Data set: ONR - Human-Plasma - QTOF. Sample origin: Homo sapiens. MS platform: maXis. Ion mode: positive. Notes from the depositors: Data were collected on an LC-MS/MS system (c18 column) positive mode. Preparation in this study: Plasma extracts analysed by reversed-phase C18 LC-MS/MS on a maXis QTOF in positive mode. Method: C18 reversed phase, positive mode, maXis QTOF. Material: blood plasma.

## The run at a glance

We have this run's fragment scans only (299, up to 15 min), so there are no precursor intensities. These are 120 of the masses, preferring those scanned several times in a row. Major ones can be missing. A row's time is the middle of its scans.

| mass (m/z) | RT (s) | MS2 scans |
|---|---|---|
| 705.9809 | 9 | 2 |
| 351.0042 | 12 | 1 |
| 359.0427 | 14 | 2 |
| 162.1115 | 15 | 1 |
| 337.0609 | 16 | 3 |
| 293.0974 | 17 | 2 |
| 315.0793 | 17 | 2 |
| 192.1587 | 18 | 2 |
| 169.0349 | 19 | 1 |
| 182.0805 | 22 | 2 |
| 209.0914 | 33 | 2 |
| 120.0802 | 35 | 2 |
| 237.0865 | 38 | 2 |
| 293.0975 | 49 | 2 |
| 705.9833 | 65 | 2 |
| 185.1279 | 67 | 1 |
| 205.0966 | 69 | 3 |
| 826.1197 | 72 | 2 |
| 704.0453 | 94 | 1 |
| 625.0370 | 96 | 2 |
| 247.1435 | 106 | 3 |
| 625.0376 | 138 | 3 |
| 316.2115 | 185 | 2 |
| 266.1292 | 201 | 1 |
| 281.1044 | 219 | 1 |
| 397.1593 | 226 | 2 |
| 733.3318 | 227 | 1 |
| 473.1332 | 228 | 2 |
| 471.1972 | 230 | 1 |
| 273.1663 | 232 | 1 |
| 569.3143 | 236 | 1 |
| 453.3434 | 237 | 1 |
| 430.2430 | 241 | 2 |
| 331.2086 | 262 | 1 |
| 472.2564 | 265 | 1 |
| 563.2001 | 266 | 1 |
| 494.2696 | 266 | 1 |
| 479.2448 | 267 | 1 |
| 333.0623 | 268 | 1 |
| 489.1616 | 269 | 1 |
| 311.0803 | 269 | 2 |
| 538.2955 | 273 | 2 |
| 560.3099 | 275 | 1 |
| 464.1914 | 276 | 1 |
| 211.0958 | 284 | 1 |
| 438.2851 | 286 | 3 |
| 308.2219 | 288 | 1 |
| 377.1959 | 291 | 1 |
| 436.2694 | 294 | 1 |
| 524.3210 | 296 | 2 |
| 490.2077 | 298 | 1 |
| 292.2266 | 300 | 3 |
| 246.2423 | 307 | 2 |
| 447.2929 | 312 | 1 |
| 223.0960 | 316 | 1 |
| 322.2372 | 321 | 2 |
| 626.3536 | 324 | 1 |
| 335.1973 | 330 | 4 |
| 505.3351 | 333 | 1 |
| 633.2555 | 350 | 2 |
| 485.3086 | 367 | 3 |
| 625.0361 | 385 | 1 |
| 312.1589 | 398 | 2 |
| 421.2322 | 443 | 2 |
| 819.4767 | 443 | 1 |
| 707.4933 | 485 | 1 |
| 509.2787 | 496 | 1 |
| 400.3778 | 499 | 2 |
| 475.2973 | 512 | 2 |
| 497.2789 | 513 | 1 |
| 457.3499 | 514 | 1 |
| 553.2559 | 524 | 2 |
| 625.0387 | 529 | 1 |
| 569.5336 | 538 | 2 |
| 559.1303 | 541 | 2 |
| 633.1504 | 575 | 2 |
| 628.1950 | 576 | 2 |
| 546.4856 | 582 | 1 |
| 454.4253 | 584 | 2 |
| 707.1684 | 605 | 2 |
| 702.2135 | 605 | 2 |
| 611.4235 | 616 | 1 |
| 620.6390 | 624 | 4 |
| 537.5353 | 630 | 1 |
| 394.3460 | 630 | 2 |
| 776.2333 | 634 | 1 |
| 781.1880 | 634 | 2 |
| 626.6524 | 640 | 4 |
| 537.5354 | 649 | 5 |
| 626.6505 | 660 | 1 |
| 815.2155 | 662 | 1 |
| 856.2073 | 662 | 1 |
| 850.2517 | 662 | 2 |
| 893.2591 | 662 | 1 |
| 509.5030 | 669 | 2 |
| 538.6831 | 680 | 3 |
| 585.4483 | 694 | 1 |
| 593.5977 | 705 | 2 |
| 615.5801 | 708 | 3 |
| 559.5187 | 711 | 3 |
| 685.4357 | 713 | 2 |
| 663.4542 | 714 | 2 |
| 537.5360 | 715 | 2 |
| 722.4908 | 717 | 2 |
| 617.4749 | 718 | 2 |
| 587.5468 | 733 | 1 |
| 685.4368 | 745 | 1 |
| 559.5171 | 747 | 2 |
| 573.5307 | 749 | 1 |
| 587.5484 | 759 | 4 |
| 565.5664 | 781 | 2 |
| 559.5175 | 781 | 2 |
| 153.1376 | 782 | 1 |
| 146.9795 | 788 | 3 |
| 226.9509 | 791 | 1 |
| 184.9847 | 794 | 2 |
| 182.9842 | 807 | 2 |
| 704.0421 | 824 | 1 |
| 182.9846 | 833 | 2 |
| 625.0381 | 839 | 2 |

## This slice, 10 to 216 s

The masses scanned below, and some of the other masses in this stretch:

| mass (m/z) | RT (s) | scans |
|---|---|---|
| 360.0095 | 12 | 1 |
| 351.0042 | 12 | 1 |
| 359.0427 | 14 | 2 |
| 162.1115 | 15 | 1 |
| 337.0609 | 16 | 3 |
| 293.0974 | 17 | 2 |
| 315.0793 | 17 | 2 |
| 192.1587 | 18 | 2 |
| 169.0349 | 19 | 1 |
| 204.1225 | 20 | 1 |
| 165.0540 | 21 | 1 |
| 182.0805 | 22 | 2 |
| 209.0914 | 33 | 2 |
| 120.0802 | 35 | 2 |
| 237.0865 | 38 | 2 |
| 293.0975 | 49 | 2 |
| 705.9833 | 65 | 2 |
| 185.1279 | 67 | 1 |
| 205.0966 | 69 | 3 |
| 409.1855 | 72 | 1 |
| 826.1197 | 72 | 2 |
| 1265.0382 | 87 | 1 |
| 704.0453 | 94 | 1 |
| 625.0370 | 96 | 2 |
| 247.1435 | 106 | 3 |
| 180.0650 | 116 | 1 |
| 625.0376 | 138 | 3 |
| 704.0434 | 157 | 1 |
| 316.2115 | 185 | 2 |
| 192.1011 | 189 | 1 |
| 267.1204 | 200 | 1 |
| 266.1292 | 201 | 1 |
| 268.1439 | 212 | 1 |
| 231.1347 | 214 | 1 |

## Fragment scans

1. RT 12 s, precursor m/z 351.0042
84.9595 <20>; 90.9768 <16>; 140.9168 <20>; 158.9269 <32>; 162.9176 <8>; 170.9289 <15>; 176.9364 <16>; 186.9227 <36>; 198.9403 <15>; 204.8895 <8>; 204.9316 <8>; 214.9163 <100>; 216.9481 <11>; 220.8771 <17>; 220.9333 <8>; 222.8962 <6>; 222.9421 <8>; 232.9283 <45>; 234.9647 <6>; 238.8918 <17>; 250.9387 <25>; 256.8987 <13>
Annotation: Likely inorganic or metal-containing ion. Estimated probability 0.80.

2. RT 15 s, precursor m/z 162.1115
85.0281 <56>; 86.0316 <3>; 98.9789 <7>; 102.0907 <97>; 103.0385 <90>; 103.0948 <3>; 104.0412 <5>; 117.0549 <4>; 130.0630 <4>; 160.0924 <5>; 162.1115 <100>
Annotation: Composition C7H16NO3+; not identified further. Estimated probability 1.00.
Assigned peaks: 85.0281 = C4H5O2+; 102.0907 = C5H12NO+ loss of C2H4O2; 103.0385 = C4H7O3+ loss of C3H9N; 162.1115 = C7H16NO3+ (precursor)

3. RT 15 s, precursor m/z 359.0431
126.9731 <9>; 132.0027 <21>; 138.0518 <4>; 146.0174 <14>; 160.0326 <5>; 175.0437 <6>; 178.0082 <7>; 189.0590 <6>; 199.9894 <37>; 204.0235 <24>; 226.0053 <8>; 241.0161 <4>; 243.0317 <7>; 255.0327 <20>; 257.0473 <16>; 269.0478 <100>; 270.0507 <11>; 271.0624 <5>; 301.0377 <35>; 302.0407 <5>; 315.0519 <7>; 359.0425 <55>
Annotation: [2M+Na]+ of C5H4N4O3; best candidate, uncertain: Uric acid, O=c1[nH]c(=O)c2[nH]c(O)nc2[nH]1. Another ion of the same compound would help confirm this. Estimated probability 0.63.
Assigned peaks: 226.0053 = C5H5N3NaO6+ loss of C5H3N5; 269.0478 = C8H6N8NaO2+ loss of C2H2O4; 301.0377 = C8H6N8NaO4+ loss of C2H2O2; 359.0425 = C10H8N8NaO6+ (precursor)

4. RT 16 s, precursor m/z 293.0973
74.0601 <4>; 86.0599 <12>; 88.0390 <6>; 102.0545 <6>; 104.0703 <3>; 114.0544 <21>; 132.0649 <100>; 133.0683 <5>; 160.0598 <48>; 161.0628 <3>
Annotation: [M+H]+, C10H16N2O8, O=C(O)CN(CCN(CC(=O)O)CC(=O)O)CC(=O)O, EDTA [level 2].
Assigned peaks: 74.0601 = C3H8NO+; 86.0599 = C4H8NO+; 88.0390 = C3H6NO2+; 102.0545 = C4H8NO2+ loss of C6H9NO6; 104.0703 = C4H10NO2+ loss of C6H7NO6; 114.0544 = C5H8NO2+ loss of C5H9NO6; 132.0649 = C5H10NO3+ loss of C5H7NO5; 160.0598 = C6H10NO4+ loss of C4H7NO4

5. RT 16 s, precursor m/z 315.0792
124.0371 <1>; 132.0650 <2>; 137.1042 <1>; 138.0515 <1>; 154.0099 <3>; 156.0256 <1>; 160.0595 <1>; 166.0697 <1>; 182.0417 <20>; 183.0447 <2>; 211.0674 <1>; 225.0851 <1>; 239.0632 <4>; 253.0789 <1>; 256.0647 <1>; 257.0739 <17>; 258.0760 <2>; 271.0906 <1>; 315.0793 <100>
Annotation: Comes out with scan 4, and together they fit one molecule, C10H16N2O8, as [M+H]+ there and [M+Na]+ here. [M+Na]+, C10H16N2O8, OC(=O)CN(CCN(CC(=O)O)CC(=O)O)CC(=O)O, EDTA [level 2].
Assigned peaks: 138.0515 = C5H9NNaO2+ loss of C5H7NO6; 154.0099 = C4H5NNaO4+ loss of C6H11NO4; 156.0256 = C4H7NNaO4+ loss of C6H9NO4; 182.0417 = C6H9NNaO4+ loss of C4H7NO4; 239.0632 = C8H12N2NaO5+ loss of C2H4O3; 257.0739 = C8H14N2NaO6+ loss of C2H2O2; 315.0793 = C10H16N2NaO8+ (precursor)

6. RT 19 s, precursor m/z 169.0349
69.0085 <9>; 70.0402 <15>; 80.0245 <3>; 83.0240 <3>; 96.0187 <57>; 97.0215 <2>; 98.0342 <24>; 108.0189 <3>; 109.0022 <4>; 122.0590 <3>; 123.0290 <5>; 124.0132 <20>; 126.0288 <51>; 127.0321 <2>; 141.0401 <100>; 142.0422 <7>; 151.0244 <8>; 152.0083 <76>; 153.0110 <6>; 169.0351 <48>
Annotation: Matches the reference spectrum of Uric acid. Formula C5H4N4O3, ion [M+H]+, structure O=c1[nH]c(=O)c2[nH]c(=O)[nH]c2[nH]1.
Assigned peaks: 69.0085 = C2HN2O+ loss of C3H4N2O2; 83.0240 = C3H3N2O+ loss of C2H2N2O2; 96.0187 = C3H2N3O+ loss of C2H3NO2; 98.0342 = C3H4N3O+ loss of C2HNO2; 123.0290 = C4H3N4O+ loss of CH2O2; 124.0132 = C4H2N3O2+ loss of CH3NO; 126.0288 = C4H4N3O2+ loss of HNCO; 141.0401 = C4H5N4O2+ loss of CO; 151.0244 = C5H3N4O2+ loss of H2O; 169.0351 = C5H5N4O3+ (precursor)

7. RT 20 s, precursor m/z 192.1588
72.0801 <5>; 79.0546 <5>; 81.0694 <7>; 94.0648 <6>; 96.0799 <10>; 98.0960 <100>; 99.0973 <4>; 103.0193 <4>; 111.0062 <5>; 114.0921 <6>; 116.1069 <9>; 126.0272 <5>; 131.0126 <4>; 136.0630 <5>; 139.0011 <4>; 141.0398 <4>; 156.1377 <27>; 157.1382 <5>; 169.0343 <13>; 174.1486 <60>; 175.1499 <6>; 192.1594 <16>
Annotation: Tentative: Triisopropanolamine (C9H21NO3, [M+H]+), CC(O)CN(CC(C)O)CC(C)O, or a close isomer.
Assigned peaks: 81.0694 = C6H9+; 96.0799 = C6H10N+; 98.0960 = C6H12N+; 116.1069 = C6H14NO+ loss of C3H8O2; 156.1377 = C9H18NO+ loss of 2 H2O; 174.1486 = C9H20NO2+ loss of H2O; 192.1594 = C9H22NO3+ (precursor)

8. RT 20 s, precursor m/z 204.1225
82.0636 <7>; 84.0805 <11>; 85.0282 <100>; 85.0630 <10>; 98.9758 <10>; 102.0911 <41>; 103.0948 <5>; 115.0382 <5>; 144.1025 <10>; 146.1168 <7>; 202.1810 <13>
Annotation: Tentatively Acetylcarnitine, CC(=O)OC(CC(=O)O)C[N+](C)(C)C or a related isomer (C9H18NO4, [M]+). Estimated probability 0.63.
Assigned peaks: 84.0805 = C5H10N+ loss of C4H8O4; 85.0282 = C4H5O2+ loss of C5H13NO2; 102.0911 = C5H12NO+ loss of C4H6O3; 115.0382 = C5H7O3+ loss of C4H11NO; 146.1168 = C7H16NO2+ loss of C2H2O2

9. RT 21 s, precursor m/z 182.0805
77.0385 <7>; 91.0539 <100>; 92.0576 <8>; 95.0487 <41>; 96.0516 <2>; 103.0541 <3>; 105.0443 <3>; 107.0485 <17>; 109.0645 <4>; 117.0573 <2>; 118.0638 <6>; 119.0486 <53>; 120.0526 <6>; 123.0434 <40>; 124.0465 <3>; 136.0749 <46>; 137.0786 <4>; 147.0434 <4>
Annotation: [M+H]+, C9H11NO3, NC(Cc1ccc(O)cc1)C(=O)O, Tyrosine [level 2].
Assigned peaks: 77.0385 = C6H5+ phenyl; 91.0539 = C7H7+ benzyl/tropylium; 95.0487 = C6H7O+ loss of C3H5NO2; 103.0541 = C8H7+ loss of CH5NO3; 107.0485 = C7H7O+ hydroxybenzyl; 109.0645 = C7H9O+ loss of C2H3NO2; 118.0638 = C8H8N+ loss of CH2O2 + H2O; 119.0486 = C8H7O+ loss of CH5NO2; 123.0434 = C7H7O2+ loss of C2H5NO; 136.0749 = C8H10NO+ tyrosine immonium; 147.0434 = C9H7O2+ loss of H2O + NH3

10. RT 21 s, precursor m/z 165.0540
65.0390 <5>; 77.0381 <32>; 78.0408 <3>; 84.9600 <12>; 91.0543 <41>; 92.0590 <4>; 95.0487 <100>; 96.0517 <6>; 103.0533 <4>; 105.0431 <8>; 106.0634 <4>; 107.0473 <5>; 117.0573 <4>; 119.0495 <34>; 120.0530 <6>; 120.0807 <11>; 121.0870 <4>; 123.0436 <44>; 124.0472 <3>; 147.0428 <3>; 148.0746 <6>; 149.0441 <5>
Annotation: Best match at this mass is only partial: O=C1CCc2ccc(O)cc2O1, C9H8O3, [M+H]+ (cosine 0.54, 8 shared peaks). Tentative formulas, best first: C9H9O3+ 0.96. If C9H9O3+: peaks explained: 123.0436 C7H7O2+, 119.0495 C8H7O+, 95.0487 C6H7O+, 91.0543 C7H7+, 77.0381 C6H5+, 65.0390 C5H5+. Precursor loses C2H2O to 123.0436, CH2O2 to 119.0495, C2H2O3 to 91.0543.

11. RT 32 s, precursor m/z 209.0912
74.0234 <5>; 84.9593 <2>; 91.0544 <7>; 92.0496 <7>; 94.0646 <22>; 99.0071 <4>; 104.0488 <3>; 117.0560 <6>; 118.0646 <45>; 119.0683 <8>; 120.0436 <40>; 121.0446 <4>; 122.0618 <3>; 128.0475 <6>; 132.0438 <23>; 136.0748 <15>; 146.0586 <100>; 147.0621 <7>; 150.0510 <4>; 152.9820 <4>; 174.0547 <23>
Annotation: Putatively Kynurenine (C10H12N2O3, [M+H]+): Nc1ccccc1C(=O)CC(N)C(=O)O.
Assigned peaks: 91.0544 = C7H7+ loss of C3H6N2O3; 92.0496 = C6H6N+ loss of C4H7NO3; 94.0646 = C6H8N+ loss of C4H5NO3; 99.0071 = C4H3O3+ loss of C6H10N2; 104.0488 = C7H6N+ loss of C3H7NO3; 118.0646 = C8H8N+ loss of C2H5NO3; 120.0436 = C7H6NO+ loss of C3H7NO2; 132.0438 = C8H6NO+ loss of C2H7NO2; 136.0748 = C8H10NO+ loss of C2H3NO2; 146.0586 = C9H8NO+ loss of CH5NO2; 174.0547 = C10H8NO2+ loss of H2O + NH3

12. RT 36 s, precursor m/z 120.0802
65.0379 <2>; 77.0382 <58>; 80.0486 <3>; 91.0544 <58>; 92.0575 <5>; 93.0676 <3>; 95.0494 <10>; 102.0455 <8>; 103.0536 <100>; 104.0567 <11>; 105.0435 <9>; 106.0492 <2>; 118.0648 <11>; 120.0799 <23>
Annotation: Composition C8H10N+; not identified further. Estimated probability 1.00.
Assigned peaks: 77.0382 = C6H5+ loss of C2H5N; 91.0544 = C7H7+ loss of CH3N; 103.0536 = C8H7+ loss of NH3; 120.0799 = C8H10N+ (precursor)

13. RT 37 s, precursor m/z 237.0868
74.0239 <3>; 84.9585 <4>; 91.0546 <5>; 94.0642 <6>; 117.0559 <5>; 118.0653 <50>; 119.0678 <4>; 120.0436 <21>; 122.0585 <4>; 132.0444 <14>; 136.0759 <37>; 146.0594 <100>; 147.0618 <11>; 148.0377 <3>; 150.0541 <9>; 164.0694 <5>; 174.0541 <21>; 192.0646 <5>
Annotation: [M+H]+ of C11H12N2O4. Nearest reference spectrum Formylkynurenine, NC(CC(=O)c1ccccc1NC=O)C(=O)O; the fit is partial, so an isomer is as likely.
Assigned peaks: 74.0239 = C2H4NO2+ loss of C9H9NO2; 91.0546 = C7H7+ loss of C4H6N2O4; 94.0642 = C6H8N+ loss of C5H5NO4; 118.0653 = C8H8N+ loss of C3H5NO4; 120.0436 = C7H6NO+ loss of C4H7NO3; 122.0585 = C7H8NO+ loss of C4H5NO3; 132.0444 = C8H6NO+ loss of C3H7NO3; 136.0759 = C8H10NO+ loss of C3H3NO3; 146.0594 = C9H8NO+ loss of C2H5NO3; 148.0377 = C8H6NO2+ loss of C3H7NO2; 150.0541 = C8H8NO2+ loss of C3H5NO2; 164.0694 = C9H10NO2+ loss of C2H3NO2; 174.0541 = C10H8NO2+ loss of CH5NO2; 192.0646 = C10H10NO3+ loss of CH3NO

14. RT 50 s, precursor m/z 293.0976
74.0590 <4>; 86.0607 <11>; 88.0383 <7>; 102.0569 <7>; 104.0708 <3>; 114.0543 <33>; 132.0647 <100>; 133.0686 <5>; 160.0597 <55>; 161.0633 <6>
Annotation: Putatively EDTA (C10H16N2O8, [M+H]+): O=C(O)CN(CCN(CC(=O)O)CC(=O)O)CC(=O)O.
Assigned peaks: 74.0590 = C3H8NO+; 86.0607 = C4H8NO+; 88.0383 = C3H6NO2+; 104.0708 = C4H10NO2+ loss of C6H7NO6; 114.0543 = C5H8NO2+ loss of C5H9NO6; 132.0647 = C5H10NO3+ loss of C5H7NO5; 160.0597 = C6H10NO4+ loss of C4H7NO4

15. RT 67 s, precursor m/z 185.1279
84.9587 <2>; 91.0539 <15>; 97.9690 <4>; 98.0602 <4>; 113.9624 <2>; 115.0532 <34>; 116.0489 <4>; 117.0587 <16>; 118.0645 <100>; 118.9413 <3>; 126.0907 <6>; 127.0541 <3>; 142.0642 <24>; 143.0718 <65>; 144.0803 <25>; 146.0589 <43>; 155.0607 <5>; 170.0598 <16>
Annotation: Best ion formula, uncertain: C9H17N2O2+. Some main peaks are unassigned, so the spectrum may be mixed.

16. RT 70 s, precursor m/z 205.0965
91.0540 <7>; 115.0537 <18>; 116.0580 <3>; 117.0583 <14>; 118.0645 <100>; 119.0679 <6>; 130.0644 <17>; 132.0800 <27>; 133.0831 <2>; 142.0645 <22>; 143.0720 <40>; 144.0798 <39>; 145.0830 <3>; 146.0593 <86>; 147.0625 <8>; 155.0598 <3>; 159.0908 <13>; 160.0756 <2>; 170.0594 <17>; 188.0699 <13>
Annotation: Neutral formula C11H12N2O2 ([M+H]+); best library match Tryptophan, SMILES NC(Cc1c[nH]c2ccccc12)C(=O)O. A positional isomer or stereoisomer could give the same spectrum.
Assigned peaks: 91.0540 = C7H7+ loss of C4H6N2O2; 115.0537 = C9H7+ loss of C2H6N2O2; 118.0645 = C8H8N+ loss of C3H5NO2; 130.0644 = C9H8N+ indolylmethyl (quinolinium); 132.0800 = C9H10N+ loss of C2H3NO2; 142.0645 = C10H8N+ loss of CH5NO2; 143.0720 = C10H9N+•; 144.0798 = C10H10N+ loss of CH3NO2; 146.0593 = C9H8NO+ loss of C2H5NO; 159.0908 = C10H11N2+ tryptophan immonium; 170.0594 = C11H8NO+ loss of H2O + NH3; 188.0699 = C11H10NO2+ loss of NH3

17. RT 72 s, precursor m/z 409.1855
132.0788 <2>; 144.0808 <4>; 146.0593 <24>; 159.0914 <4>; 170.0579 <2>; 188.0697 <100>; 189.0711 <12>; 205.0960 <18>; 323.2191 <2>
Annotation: Composition C22H25N4O4+; not identified further. Estimated probability 0.99.
Assigned peaks: 144.0808 = C10H10N+; 146.0593 = C9H8NO+; 188.0697 = C11H10NO2+; 205.0960 = C11H13N2O2+

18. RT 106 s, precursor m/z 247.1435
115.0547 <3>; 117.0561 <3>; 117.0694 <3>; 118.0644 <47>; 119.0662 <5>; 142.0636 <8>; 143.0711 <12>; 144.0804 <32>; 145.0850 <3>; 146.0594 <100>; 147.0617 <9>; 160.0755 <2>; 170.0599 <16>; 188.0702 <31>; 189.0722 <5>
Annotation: Composition C14H19N2O2+; not identified further. Estimated probability 1.00.
Assigned peaks: 118.0644 = C8H8N+ loss of C6H11NO2; 142.0636 = C10H8N+ loss of C4H11NO2; 144.0804 = C10H10N+ loss of C4H9NO2; 146.0594 = C9H8NO+ loss of C5H11NO; 170.0599 = C11H8NO+; 188.0702 = C11H10NO2+ loss of C3H9N

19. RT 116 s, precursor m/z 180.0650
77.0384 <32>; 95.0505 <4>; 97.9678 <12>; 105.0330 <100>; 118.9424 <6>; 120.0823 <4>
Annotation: Composition C9H10NO3+; not identified further. Estimated probability 1.00.
Assigned peaks: 77.0384 = C6H5+ loss of C3H5NO3; 105.0330 = C7H5O+ loss of C2H5NO2

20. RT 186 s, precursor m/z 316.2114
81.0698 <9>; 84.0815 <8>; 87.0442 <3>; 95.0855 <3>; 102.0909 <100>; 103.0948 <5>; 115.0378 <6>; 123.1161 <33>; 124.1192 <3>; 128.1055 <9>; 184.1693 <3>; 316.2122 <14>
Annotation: Ion C16H30NO5+, likely [M+H]+ of C16H29NO5; structure open. Estimated probability 0.91. Likely class: Fatty Acyls.
Assigned peaks: 81.0698 = C6H9+; 84.0815 = C5H10N+; 102.0909 = C5H12NO+; 115.0378 = C5H7O3+; 123.1161 = C9H15+ loss of C7H15NO5; 128.1055 = C7H14NO+ loss of C9H16O4; 316.2122 = C16H30NO5+ (precursor)
Ranked candidates for C16H29NO5 [M+H]+: COC(=O)CCC(=O)OCCN1C(C)(C)CC(O)CC1(C)C (0.11); CC1(C)CC(OC(=O)CCCC(=O)O)CC(C)(C)N1CCO (in silico) (0.03); COC(=O)CCC(=O)OC1CC(C)(C)N(CCO)C(C)(C)C1 (in silico) (0.03); other (0.83)

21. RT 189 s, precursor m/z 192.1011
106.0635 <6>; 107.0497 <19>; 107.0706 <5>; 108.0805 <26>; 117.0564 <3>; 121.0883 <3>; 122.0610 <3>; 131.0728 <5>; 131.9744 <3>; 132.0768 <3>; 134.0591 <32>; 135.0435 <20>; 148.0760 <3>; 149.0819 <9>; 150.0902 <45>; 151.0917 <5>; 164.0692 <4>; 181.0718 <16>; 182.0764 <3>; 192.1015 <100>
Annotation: Composition C11H14NO2+; not identified further. Estimated probability 1.00. Likely class: Pyridines and derivatives.
Assigned peaks: 107.0497 = C7H7O+ loss of C4H7NO; 108.0805 = C7H10N+ loss of C4H4O2; 131.0728 = C9H9N+•; 134.0591 = C8H8NO+ loss of C3H6O; 135.0435 = C8H7O2+ loss of C3H7N; 148.0760 = C9H10NO+ loss of C2H4O; 149.0819 = C9H11NO+•; 150.0902 = C9H12NO+ loss of C2H2O; 164.0692 = C9H10NO2+ loss of C2H4; 192.1015 = C11H14NO2+ (precursor)

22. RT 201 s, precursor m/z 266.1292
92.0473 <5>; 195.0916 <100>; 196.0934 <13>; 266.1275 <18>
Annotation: Ion C16H16N3O+, likely [M+H]+ of C16H15N3O; structure open. Estimated probability 0.86.
Assigned peaks: 195.0916 = C13H11N2+ loss of C3H5NO; 266.1275 = C16H16N3O+ (precursor)

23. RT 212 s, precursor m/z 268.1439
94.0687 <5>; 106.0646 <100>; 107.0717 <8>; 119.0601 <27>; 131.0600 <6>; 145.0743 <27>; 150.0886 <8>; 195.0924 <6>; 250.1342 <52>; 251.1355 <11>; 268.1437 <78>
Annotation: Ion C16H18N3O+, likely [M+H]+ of C16H17N3O; structure open. Estimated probability 0.96.
Assigned peaks: 106.0646 = C7H8N+ loss of C9H10N2O; 119.0601 = C7H7N2+ loss of C9H11NO; 131.0600 = C8H7N2+ loss of C8H11NO; 250.1342 = C16H16N3+ loss of H2O; 268.1437 = C16H18N3O+ (precursor)

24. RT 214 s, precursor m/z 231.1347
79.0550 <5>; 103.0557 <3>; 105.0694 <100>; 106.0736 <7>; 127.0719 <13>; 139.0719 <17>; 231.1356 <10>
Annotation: [M+H]+ of C11H14N6; best candidate, uncertain: 2-N-[(2-methylphenyl)methyl]-1,3,5-triazine-2,4,6-triamine, Cc1ccccc1CNc1nc(N)nc(N)n1. Estimated probability 0.51.
Ranked candidates for C11H14N6 [M+H]+: 2-N-[(2-methylphenyl)methyl]-1,3,5-triazine-2,4,6-triamine, Cc1ccccc1CNc1nc(N)nc(N)n1 (0.51); 2-N-[(4-methylphenyl)methyl]-1,3,5-triazine-2,4,6-triamine, Cc1ccc(CNc2nc(N)nc(N)n2)cc1 (0.04); other (0.45)

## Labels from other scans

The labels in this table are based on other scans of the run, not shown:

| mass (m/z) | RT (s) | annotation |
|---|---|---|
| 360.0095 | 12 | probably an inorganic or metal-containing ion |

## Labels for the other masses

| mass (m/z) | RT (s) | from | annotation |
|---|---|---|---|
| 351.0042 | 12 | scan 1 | probably an inorganic or metal-containing ion |
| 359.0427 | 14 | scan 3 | tentatively Uric acid, C5H4N4O3 [2M+Na]+ |
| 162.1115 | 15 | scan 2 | C7H16NO3+ |
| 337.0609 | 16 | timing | probably [M+2Na-H]+ of the molecule that gives 293.0974 (putatively EDTA), usually a lab contaminant |
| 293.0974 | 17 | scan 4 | putatively EDTA, C10H16N2O8 [M+H]+, usually a lab contaminant |
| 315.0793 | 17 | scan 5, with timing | probably [M+Na]+ of the molecule that gives 293.0974 (putatively EDTA), usually a lab contaminant |
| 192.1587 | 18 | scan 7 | tentatively Triisopropanolamine or an isomer, C9H21NO3 [M+H]+, usually a lab contaminant |
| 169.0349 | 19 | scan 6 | putatively Uric acid, C5H4N4O3 [M+H]+ |
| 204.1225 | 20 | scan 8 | tentatively Acetylcarnitine or an isomer, C9H18NO4 [M]+ |
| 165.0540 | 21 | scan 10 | unknown |
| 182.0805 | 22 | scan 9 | putatively Tyrosine, C9H11NO3 [M+H]+ |
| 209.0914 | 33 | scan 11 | putatively Kynurenine, C10H12N2O3 [M+H]+ |
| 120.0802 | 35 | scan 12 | C8H10N+ |
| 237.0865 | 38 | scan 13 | tentatively Formylkynurenine or an isomer, C11H12N2O4 [M+H]+ |
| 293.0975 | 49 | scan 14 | putatively EDTA, C10H16N2O8 [M+H]+, usually a lab contaminant |
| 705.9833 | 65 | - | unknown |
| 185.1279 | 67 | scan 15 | tentatively C9H17N2O2+ (the spectrum may be mixed) |
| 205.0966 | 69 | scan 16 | putatively Tryptophan, C11H12N2O2 [M+H]+ |
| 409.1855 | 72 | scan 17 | C22H25N4O4+ |
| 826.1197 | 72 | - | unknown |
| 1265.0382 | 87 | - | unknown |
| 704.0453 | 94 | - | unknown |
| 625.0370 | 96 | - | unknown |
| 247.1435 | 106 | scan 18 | C14H19N2O2+ |
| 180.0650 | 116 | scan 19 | C9H10NO3+ |
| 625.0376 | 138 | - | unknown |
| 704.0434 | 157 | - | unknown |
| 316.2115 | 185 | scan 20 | probably C16H29NO5 [M+H]+ |
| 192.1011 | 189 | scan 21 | C11H14NO2+ |
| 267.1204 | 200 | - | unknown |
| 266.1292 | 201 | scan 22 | probably C16H15N3O [M+H]+ |
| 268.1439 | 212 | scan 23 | probably C16H17N3O [M+H]+ |
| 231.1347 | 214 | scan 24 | tentatively 2-N-[(2-methylphenyl)methyl]-1,3,5-triazine-2,4,6-triamine, C11H14N6 [M+H]+ |

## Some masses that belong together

- At 17 s, 3 masses probably come from one molecule, putatively EDTA (C10H16N2O8), usually a lab contaminant: 293.0974 [M+H]+, 315.0793 [M+Na]+ and 337.0609 [M+2Na-H]+.